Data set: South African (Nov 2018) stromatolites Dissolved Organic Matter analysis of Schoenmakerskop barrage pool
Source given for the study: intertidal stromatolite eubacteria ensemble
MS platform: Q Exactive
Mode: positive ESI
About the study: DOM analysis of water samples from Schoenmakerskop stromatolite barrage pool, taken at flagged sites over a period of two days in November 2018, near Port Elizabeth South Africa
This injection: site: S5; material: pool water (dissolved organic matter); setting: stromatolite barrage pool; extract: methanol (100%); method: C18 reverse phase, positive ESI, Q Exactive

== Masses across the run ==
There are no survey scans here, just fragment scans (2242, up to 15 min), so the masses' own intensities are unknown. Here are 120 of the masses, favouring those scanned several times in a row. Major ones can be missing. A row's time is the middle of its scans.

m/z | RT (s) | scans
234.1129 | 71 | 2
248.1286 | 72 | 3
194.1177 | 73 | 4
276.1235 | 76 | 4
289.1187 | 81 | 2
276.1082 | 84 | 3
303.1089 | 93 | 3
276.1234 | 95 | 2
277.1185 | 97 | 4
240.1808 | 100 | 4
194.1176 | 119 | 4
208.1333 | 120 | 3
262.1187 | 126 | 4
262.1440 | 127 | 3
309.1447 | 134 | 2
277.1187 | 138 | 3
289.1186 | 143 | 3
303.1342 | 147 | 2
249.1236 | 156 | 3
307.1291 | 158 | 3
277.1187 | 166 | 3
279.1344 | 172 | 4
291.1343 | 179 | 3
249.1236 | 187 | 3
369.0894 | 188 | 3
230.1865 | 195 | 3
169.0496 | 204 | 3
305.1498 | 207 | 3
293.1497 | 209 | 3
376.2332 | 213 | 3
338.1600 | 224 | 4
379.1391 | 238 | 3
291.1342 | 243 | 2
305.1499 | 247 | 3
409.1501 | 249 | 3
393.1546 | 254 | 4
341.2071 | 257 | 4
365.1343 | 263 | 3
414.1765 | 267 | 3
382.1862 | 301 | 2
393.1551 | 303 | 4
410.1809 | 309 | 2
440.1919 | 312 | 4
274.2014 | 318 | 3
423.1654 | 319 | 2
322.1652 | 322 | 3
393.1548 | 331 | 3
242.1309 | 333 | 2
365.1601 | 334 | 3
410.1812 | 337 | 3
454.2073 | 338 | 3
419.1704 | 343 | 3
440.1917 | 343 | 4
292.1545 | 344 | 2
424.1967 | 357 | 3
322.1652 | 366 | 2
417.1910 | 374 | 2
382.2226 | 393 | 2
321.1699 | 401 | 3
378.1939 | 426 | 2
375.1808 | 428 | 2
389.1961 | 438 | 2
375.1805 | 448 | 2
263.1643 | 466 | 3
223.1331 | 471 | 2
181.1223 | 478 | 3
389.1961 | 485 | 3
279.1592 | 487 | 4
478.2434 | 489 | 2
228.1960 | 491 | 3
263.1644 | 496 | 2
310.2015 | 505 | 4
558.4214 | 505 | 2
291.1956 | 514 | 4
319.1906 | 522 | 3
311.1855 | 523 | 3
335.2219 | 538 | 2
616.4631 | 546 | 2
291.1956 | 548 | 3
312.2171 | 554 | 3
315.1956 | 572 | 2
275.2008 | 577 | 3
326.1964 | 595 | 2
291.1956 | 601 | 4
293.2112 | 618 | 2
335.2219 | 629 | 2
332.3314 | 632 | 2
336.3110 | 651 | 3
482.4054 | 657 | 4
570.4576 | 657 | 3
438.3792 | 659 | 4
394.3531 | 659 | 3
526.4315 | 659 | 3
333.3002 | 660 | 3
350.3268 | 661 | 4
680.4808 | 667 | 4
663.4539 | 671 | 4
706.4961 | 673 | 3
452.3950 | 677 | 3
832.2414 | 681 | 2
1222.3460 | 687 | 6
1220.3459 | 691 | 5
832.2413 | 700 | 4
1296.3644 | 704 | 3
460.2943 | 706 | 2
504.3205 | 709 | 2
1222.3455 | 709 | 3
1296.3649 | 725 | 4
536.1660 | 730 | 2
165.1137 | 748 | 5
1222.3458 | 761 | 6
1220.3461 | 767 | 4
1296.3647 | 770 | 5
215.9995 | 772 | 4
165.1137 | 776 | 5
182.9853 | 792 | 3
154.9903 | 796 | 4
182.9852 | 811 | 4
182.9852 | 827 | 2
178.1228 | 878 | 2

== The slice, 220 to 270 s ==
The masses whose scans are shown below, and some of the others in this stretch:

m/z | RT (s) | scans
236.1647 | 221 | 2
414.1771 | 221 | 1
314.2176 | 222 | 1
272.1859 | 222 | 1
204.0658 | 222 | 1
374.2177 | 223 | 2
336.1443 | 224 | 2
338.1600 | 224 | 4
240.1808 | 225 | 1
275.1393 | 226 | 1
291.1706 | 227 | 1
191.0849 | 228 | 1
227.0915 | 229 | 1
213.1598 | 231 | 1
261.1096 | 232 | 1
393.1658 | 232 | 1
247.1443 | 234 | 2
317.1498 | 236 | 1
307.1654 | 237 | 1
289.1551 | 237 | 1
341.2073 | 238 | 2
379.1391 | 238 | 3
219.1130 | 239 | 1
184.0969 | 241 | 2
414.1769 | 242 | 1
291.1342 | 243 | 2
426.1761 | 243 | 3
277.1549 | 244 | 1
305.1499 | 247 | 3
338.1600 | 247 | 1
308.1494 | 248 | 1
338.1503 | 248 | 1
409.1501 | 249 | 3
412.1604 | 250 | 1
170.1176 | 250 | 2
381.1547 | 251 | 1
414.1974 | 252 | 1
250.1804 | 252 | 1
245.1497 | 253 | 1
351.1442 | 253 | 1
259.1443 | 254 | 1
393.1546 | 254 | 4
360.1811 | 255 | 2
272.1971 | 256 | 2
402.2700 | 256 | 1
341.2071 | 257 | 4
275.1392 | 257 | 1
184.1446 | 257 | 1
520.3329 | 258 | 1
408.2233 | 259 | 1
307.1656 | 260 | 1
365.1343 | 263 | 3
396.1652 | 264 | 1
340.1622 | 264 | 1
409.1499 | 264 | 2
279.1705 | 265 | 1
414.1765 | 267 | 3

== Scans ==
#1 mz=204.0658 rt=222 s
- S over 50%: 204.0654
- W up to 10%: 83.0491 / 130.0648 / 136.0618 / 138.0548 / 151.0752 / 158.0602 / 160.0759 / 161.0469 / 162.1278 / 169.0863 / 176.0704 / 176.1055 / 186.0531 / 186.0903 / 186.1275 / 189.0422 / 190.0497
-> C11H10NO3+; most likely C11H9NO3 as [M+H]+. No structure assigned. Confidence 0.84.
Peak formulas, by exact mass: 83.0491: C5H7O+ | 130.0648: C9H8N+ loss of C2H2O3 | 138.0548: C7H8NO2+ loss of C4H2O | 158.0602: C10H8NO+ loss of CH2O2 | 160.0759: C10H10NO+ loss of CO2 | 161.0469: C9H7NO2+• | 176.0704: C10H10NO2+ loss of CO | 189.0422: C10H7NO3+• | 190.0497: C10H8NO3+ loss of CH2 | 204.0654: precursor

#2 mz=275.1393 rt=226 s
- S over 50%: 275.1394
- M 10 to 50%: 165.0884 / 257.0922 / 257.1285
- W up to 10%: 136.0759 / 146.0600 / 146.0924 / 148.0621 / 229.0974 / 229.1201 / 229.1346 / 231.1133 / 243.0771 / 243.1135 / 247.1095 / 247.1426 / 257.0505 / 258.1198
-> Composition C15H19N2O3+; not identified further.

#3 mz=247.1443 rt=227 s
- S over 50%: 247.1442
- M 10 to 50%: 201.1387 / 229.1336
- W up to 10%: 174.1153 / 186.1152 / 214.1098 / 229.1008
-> Composition C14H19N2O2+; not identified further. Confidence 1.00.
Peak formulas, by exact mass: 201.1387: C13H17N2+ loss of CH2O2 | 229.1336: C14H17N2O+ loss of H2O | 247.1442: precursor

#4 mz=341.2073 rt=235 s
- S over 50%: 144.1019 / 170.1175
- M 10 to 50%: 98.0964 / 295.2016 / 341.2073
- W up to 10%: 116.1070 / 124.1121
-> [M+H]+ of C17H28N2O5: Perindoprilat, CCCC(NC(C)C(=O)N1C(C(=O)O)CC2CCCCC21)C(=O)O, or an isomer much like it. Confidence 0.98. Class: Carboxylic acids and derivatives.
Peak formulas, by exact mass: 98.0964: C6H12N+ | 116.1070: C6H14NO+ | 124.1121: C8H14N+ | 144.1019: C7H14NO2+ | 170.1175: C9H16NO2+ | 295.2016: C16H27N2O3+ loss of CH2O2 | 341.2073: precursor

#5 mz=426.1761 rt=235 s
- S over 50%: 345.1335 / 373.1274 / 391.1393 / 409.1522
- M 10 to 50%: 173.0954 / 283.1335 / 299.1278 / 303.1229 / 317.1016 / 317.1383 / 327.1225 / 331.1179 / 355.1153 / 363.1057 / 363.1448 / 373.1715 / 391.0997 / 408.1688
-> Composition C20H28NO9+; not identified further. Another ion of the same compound would help confirm this. Confidence 0.98.
Peak formulas, by exact mass: 173.0954: C12H13O+ | 283.1335: C18H19O3+ | 299.1278: C18H19O4+ | 303.1229: C17H19O5+ | 317.1016: C17H17O6+ | 317.1383: C18H21O5+ | 327.1225: C19H19O5+ | 331.1179: C18H19O6+ | 345.1335: C19H21O6+ | 363.1448: C19H23O7+ loss of CH5NO2 | 373.1274: C20H21O7+ loss of 2 H2O + NH3 | 391.1393: C20H23O8+ loss of H2O + NH3

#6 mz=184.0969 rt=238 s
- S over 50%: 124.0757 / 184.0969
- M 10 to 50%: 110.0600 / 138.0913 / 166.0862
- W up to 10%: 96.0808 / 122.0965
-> C9H14NO3+; most likely C9H13NO3 as [M+H]+. No structure assigned. Confidence 0.91.
Peak formulas, by exact mass: 96.0808: C6H10N+ loss of C3H4O3 | 110.0600: C6H8NO+ loss of C3H6O2 | 122.0965: C8H12N+ loss of CH2O3 | 124.0757: C7H10NO+ loss of C2H4O2 | 138.0913: C8H12NO+ loss of CH2O2 | 166.0862: C9H12NO2+ loss of H2O | 184.0969: precursor
Ranked candidates for C9H13NO3 [M+H]+: CC1(C)OC(=O)C2C(=O)NCCC21, p=0.07 | O=C(O)CC12CCCN1C(=O)CC2 (in silico), p=0.04 | not listed, p=0.89

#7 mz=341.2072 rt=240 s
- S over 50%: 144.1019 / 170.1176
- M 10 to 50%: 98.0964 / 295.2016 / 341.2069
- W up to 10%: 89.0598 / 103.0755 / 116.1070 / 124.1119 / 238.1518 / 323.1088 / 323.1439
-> [M+H]+ of C17H28N2O5: Perindoprilat, CCCC(NC(C)C(=O)N1C(C(=O)O)CC2CCCCC21)C(=O)O, or an isomer much like it. Confidence 0.96. Class: Carboxylic acids and derivatives.
Peak formulas, by exact mass: 98.0964: C6H12N+ | 116.1070: C6H14NO+ | 124.1119: C8H14N+ | 144.1019: C7H14NO2+ | 170.1176: C9H16NO2+ | 295.2016: C16H27N2O3+ loss of CH2O2 | 341.2069: precursor

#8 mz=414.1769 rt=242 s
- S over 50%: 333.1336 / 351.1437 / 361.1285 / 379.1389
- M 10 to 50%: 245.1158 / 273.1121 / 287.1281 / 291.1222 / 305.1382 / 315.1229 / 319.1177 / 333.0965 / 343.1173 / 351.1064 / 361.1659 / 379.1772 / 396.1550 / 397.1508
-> C19H28NO9+; most likely C19H24O9 as [M+NH4]+. No structure assigned. Confidence 0.95.
Peak formulas, by exact mass: 273.1121: C16H17O4+ | 287.1281: C17H19O4+ | 291.1222: C16H19O5+ | 305.1382: C17H21O5+ | 315.1229: C18H19O5+ | 319.1177: C17H19O6+ | 333.0965: C17H17O7+ | 333.1336: C18H21O6+ | 343.1173: C19H19O6+ | 351.1064: C17H19O8+ | 351.1437: C18H23O7+ loss of CH5NO2 | 361.1285: C19H21O7+ loss of 2 H2O + NH3 | 379.1389: C19H23O8+ loss of H2O + NH3

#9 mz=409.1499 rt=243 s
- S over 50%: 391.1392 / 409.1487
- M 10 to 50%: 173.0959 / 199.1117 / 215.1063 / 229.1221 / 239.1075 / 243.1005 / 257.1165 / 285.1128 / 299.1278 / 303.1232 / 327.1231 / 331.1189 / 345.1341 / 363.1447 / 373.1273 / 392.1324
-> Composition C20H25O9+; not identified further. Confidence 1.00.
Peak formulas, by exact mass: 173.0959: C12H13O+ | 199.1117: C14H15O+ | 215.1063: C14H15O2+ | 229.1221: C15H17O2+ | 239.1075: C16H15O2+ | 257.1165: C16H17O3+ | 285.1128: C17H17O4+ | 299.1278: C18H19O4+ | 303.1232: C17H19O5+ | 327.1231: C19H19O5+ | 345.1341: C19H21O6+ loss of CH2O2 + H2O | 363.1447: C19H23O7+ loss of CH2O2 | 373.1273: C20H21O7+ loss of 2 H2O | 391.1392: C20H23O8+ loss of H2O | 409.1487: precursor

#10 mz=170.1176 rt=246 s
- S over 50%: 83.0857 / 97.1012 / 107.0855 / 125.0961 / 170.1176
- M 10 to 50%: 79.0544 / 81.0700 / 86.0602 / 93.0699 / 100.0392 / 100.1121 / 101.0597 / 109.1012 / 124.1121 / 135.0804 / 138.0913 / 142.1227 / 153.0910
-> Composition C9H16NO2+; not identified further. Confidence 1.00.
Peak formulas, by exact mass: 79.0544: C6H7+ loss of C3H9NO2 | 81.0700: C6H9+ loss of C3H7NO2 | 83.0857: C6H11+ loss of C3H5NO2 | 86.0602: C4H8NO+ loss of C5H8O | 93.0699: C7H9+ loss of C2H7NO2 | 97.1012: C7H13+ loss of C2H3NO2 | 100.0392: C4H6NO2+ loss of C5H10 | 100.1121: C6H14N+ loss of C3H2O2 | 101.0597: C5H9O2+ loss of C4H7N | 107.0855: C8H11+ loss of CH5NO2 | 109.1012: C8H13+ loss of CH3NO2 | 124.1121: C8H14N+ loss of CH2O2 | 125.0961: C8H13O+ loss of CH3NO | 138.0913: C8H12NO+ loss of CH4O | 142.1227: C8H16NO+ loss of CO | 153.0910: C9H13O2+ loss of NH3 | 170.1176: precursor

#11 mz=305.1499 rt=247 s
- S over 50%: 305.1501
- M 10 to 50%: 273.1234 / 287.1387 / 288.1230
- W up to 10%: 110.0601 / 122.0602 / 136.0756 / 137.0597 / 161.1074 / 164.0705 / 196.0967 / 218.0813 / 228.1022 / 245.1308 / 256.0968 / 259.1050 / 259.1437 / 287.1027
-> Composition C16H21N2O4+; not identified further. Confidence 0.98.
Peak formulas, by exact mass: 110.0601: C6H8NO+ | 122.0602: C7H8NO+ | 136.0756: C8H10NO+ | 137.0597: C8H9O2+ | 161.1074: C10H13N2+ | 164.0705: C9H10NO2+ | 196.0967: C10H14NO3+ | 218.0813: C12H12NO3+ loss of C4H9NO | 228.1022: C14H14NO2+ loss of C2H7NO2 | 256.0968: C15H14NO3+ | 259.1437: C15H19N2O2+ loss of CH2O2 | 273.1234: C15H17N2O3+ loss of CH4O | 287.1387: C16H19N2O3+ loss of H2O | 288.1230: C16H18NO4+ loss of NH3 | 305.1501: precursor

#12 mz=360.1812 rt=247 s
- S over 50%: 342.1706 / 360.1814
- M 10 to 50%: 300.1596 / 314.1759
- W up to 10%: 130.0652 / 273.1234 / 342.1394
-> Composition C20H26NO5+; not identified further. Confidence 1.00.
Peak formulas, by exact mass: 130.0652: C9H8N+ | 300.1596: C18H22NO3+ loss of C2H4O2 | 314.1759: C19H24NO3+ loss of CH2O2 | 342.1706: C20H24NO4+ loss of H2O | 360.1814: precursor

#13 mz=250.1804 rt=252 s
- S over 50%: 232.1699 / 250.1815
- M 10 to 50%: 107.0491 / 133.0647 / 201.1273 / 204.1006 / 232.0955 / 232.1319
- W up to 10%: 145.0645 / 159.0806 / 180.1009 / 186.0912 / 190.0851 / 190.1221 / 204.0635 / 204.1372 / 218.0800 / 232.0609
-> Tentatively N,O-Didesvenlafaxine, CNCC(c1ccc(O)cc1)C1(O)CCCCC1 (C15H23NO2, [M+H]+). Confidence 0.57.
Peak formulas, by exact mass: 107.0491: C7H7O+ | 133.0647: C9H9O+ | 180.1009: C10H14NO2+ loss of C5H10 | 190.1221: C12H16NO+ loss of C3H8O | 201.1273: C14H17O+ | 232.1699: C15H22NO+ loss of H2O | 250.1815: precursor
Ranked candidates for C15H23NO2 [M+H]+: N,O-Didesvenlafaxine, CNCC(c1ccc(O)cc1)C1(O)CCCCC1, p=0.57 | not listed, p=0.43

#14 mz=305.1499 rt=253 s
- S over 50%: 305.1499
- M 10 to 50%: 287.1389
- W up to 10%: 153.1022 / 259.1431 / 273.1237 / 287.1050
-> Composition C16H21N2O4+; not identified further. Confidence 0.99.
Peak formulas, by exact mass: 287.1389: C16H19N2O3+ loss of H2O | 305.1499: precursor
Ranked candidates for C16H20N2O4 [M+H]+: CC1CC2OC(=O)C3(CCN=N3)C2C(O)C2(C)C(=O)C=CC12, p=0.08 | CCC1C(=O)NC(C=C2NC(=O)C(CCC(=O)O)=C2C)=C1C, p=0.05 | CCC1=C(C=C2NC(=O)C(CCC(=O)O)=C2C)NC(=O)C1C, p=0.04 | not listed, p=0.83

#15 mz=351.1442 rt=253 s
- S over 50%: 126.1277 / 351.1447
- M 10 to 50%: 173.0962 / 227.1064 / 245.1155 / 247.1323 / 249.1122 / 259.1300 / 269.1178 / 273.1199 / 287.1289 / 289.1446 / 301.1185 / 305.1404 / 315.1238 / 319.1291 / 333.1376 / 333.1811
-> C18H23O7+; most likely C18H22O7 as [M+H]+. No structure assigned.

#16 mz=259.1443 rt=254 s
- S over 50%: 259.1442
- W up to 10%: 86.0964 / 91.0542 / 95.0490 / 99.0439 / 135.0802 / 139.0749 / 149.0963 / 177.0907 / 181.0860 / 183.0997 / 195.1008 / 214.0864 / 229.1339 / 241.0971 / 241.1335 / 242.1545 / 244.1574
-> Best ion formula, uncertain: C15H19N2O2+. Confidence 0.79.
Peak formulas, by exact mass: 86.0964: C5H12N+ | 91.0542: C7H7+ | 95.0490: C6H7O+ | 99.0439: C5H7O2+ | 139.0749: C8H11O2+ | 149.0963: C10H13O+ | 177.0907: C11H13O2+ loss of C4H6N2 | 214.0864: C13H12NO2+ loss of C2H7N | 229.1339: C14H17N2O+ loss of CH2O | 241.1335: C15H17N2O+ loss of H2O | 259.1442: precursor

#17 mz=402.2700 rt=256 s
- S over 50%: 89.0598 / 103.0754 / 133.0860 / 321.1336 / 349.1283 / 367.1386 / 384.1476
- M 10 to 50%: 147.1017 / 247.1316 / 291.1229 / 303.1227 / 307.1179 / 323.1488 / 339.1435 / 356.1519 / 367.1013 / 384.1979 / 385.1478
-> C17H40NO9+; most likely C17H36O9 as [M+NH4]+. No structure assigned.

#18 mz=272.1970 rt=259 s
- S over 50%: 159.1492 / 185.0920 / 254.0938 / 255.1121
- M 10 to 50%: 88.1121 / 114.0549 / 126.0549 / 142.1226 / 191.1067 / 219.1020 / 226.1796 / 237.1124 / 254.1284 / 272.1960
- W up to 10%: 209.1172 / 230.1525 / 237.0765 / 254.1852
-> C13H26N3O3+; most likely C13H25N3O3 as [M+H]+. No structure assigned. Confidence 0.78.
Peak formulas, by exact mass: 88.1121: C5H14N+ | 114.0549: C5H8NO2+ | 126.0549: C6H8NO2+ | 142.1226: C8H16NO+ | 159.1492: C8H19N2O+ | 185.0920: C8H13N2O3+ loss of C5H13N | 272.1960: precursor

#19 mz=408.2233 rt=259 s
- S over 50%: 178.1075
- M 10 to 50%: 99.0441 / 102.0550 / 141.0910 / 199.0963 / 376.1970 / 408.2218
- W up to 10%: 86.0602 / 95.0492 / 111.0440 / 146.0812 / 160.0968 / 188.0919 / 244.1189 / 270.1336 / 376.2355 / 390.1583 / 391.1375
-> Best ion formula, uncertain: C18H34NO9+. Confidence 0.59.
Peak formulas, by exact mass: 86.0602: C4H8NO+ | 95.0492: C6H7O+ | 99.0441: C5H7O2+ | 102.0550: C4H8NO2+ | 111.0440: C6H7O2+ | 141.0910: C8H13O2+ | 146.0812: C6H12NO3+ | 160.0968: C7H14NO3+ | 178.1075: C7H16NO4+ | 188.0919: C8H14NO4+ | 199.0963: C10H15O4+ | 376.1970: C17H30NO8+ loss of CH4O | 408.2218: precursor

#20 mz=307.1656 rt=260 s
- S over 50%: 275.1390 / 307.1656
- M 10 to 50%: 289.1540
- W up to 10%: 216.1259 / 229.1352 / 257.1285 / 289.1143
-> C16H23N2O4+; most likely C16H22N2O4 as [M+H]+. No structure assigned. Confidence 0.74.
Peak formulas, by exact mass: 257.1285: C15H17N2O2+ | 275.1390: C15H19N2O3+ loss of CH4O | 289.1540: C16H21N2O3+ loss of H2O | 307.1656: precursor

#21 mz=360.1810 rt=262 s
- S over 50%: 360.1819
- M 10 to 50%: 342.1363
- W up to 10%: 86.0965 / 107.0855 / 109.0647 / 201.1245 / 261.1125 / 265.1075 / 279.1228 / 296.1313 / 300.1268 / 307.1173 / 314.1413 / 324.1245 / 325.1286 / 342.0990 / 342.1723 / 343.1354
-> Small ions: 109.0647 C7H9O+, 107.0855 C8H11+, 86.0965 C5H12N+. Possible markers: 86.0965 (leucine or isoleucine immonium). No confident formula. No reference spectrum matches.

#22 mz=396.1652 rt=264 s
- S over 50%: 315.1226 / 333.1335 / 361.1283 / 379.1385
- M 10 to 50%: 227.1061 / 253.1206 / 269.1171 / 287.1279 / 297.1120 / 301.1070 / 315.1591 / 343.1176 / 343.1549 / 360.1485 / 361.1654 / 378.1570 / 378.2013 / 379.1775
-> C19H26NO8+; most likely C19H22O8 as [M+NH4]+. No structure assigned. Confidence 0.86.
Peak formulas, by exact mass: 227.1061: C15H15O2+ | 269.1171: C17H17O3+ | 287.1279: C17H19O4+ | 297.1120: C18H17O4+ | 301.1070: C17H17O5+ | 315.1226: C18H19O5+ | 333.1335: C18H21O6+ loss of CH5NO2 | 343.1176: C19H19O6+ loss of 2 H2O + NH3 | 361.1283: C19H21O7+ loss of H2O + NH3 | 379.1385: C19H23O8+ loss of NH3

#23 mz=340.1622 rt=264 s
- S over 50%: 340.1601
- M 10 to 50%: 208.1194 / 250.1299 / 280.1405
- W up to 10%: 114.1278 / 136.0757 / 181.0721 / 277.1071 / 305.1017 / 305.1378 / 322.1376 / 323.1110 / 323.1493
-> Mass differences fit C2H4O2 to 280.1405, C5H8O4 to 208.1194. Small ions: 136.0757 C8H10NO+, 114.1278 C7H16N+. No confident formula. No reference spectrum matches.

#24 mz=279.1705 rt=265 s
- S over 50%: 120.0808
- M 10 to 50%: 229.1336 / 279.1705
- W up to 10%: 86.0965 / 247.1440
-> Tentatively H-Phe-Leu-OH, CC(C)CC(NC(=O)C(N)Cc1ccccc1)C(=O)O or a related isomer (C15H22N2O3, [M+H]+). Confidence 0.52. Class: Carboxylic acids and derivatives.
Peak formulas, by exact mass: 120.0808: C8H10N+ | 229.1336: C14H17N2O+ | 247.1440: C14H19N2O2+ loss of CH4O | 279.1705: precursor

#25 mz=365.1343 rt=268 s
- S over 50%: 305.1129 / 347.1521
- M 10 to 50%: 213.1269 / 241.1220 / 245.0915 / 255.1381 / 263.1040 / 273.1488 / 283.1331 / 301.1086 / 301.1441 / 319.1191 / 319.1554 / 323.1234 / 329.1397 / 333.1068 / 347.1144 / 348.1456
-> C17H21N2O7+; most likely C17H20N2O7 as [M+H]+. No structure assigned. This scan alone may not settle the call. Confidence 0.71.
Peak formulas, by exact mass: 213.1269: C15H17O+ | 241.1220: C16H17O2+ | 245.0915: C13H13N2O3+ | 305.1129: C15H17N2O5+ loss of C2H4O2 | 323.1234: C15H19N2O6+ loss of C2H2O

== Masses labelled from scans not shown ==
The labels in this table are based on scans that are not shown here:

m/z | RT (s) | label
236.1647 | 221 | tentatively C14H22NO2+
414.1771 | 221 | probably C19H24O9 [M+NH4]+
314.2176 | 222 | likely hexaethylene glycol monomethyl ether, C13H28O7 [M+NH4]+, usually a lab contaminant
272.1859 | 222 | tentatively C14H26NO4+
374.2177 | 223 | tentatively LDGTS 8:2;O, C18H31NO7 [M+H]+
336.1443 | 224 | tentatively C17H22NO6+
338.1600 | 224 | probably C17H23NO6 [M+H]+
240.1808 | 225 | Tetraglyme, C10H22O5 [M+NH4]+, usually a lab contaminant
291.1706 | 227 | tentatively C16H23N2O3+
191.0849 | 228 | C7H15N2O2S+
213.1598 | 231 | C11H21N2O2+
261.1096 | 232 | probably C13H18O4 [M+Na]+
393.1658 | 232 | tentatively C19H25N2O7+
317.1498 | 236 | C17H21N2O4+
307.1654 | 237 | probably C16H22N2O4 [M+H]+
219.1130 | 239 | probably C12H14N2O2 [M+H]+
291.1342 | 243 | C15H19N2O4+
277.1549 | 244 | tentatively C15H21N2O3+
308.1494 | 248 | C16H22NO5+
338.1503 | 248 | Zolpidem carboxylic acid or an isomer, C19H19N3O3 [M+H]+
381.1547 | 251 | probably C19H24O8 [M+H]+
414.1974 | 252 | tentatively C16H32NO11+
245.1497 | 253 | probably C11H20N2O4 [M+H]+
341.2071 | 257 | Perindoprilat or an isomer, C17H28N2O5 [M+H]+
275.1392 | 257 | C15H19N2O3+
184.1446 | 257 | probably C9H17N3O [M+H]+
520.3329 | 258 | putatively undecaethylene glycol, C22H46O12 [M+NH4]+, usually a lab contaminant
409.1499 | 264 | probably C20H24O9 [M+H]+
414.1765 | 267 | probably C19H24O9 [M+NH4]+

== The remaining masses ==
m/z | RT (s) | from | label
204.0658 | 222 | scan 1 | probably C11H9NO3 [M+H]+
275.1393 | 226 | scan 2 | probably C15H19N2O3+
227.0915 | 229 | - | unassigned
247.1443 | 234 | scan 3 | C14H19N2O2+
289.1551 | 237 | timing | probably [M+H-H2O]+ of the molecule that gives 307.1654 (C16H22N2O4)
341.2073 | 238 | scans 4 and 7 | Perindoprilat or an isomer, C17H28N2O5 [M+H]+
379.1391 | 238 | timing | probably [M+H-H2O]+ of the molecule that gives 414.1769 (C19H24O9)
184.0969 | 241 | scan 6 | probably C9H13NO3 [M+H]+
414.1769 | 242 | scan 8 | probably C19H24O9 [M+NH4]+
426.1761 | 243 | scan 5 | probably C20H28NO9+
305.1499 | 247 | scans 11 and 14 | C16H21N2O4+
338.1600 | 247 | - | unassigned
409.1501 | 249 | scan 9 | C20H25O9+
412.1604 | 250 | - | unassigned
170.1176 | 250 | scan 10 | C9H16NO2+
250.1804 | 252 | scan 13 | tentatively N,O-Didesvenlafaxine, C15H23NO2 [M+H]+
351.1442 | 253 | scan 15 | probably C18H22O7 [M+H]+
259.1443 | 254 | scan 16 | tentatively C15H19N2O2+
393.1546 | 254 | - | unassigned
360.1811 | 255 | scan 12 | C20H26NO5+
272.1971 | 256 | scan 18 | probably C13H25N3O3 [M+H]+
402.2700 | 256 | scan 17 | probably C17H36O9 [M+NH4]+, in a PEG-type series, so probably a contaminant
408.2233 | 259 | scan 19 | tentatively C18H34NO9+
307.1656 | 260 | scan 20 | probably C16H22N2O4 [M+H]+
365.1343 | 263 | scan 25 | probably C17H20N2O7 [M+H]+
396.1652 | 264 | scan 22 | probably C19H22O8 [M+NH4]+
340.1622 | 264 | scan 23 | unassigned
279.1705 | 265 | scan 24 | tentatively H-Phe-Leu-OH or an isomer, C15H22N2O3 [M+H]+

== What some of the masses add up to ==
- At 237 s, 2 masses probably come from one molecule, C16H22N2O4: 307.1654 [M+H]+ and 289.1551 [M+H-H2O]+.
- At 242 s, 2 masses probably come from one molecule, C19H24O9: 414.1769 [M+NH4]+ and 379.1391 [M+H-H2O]+.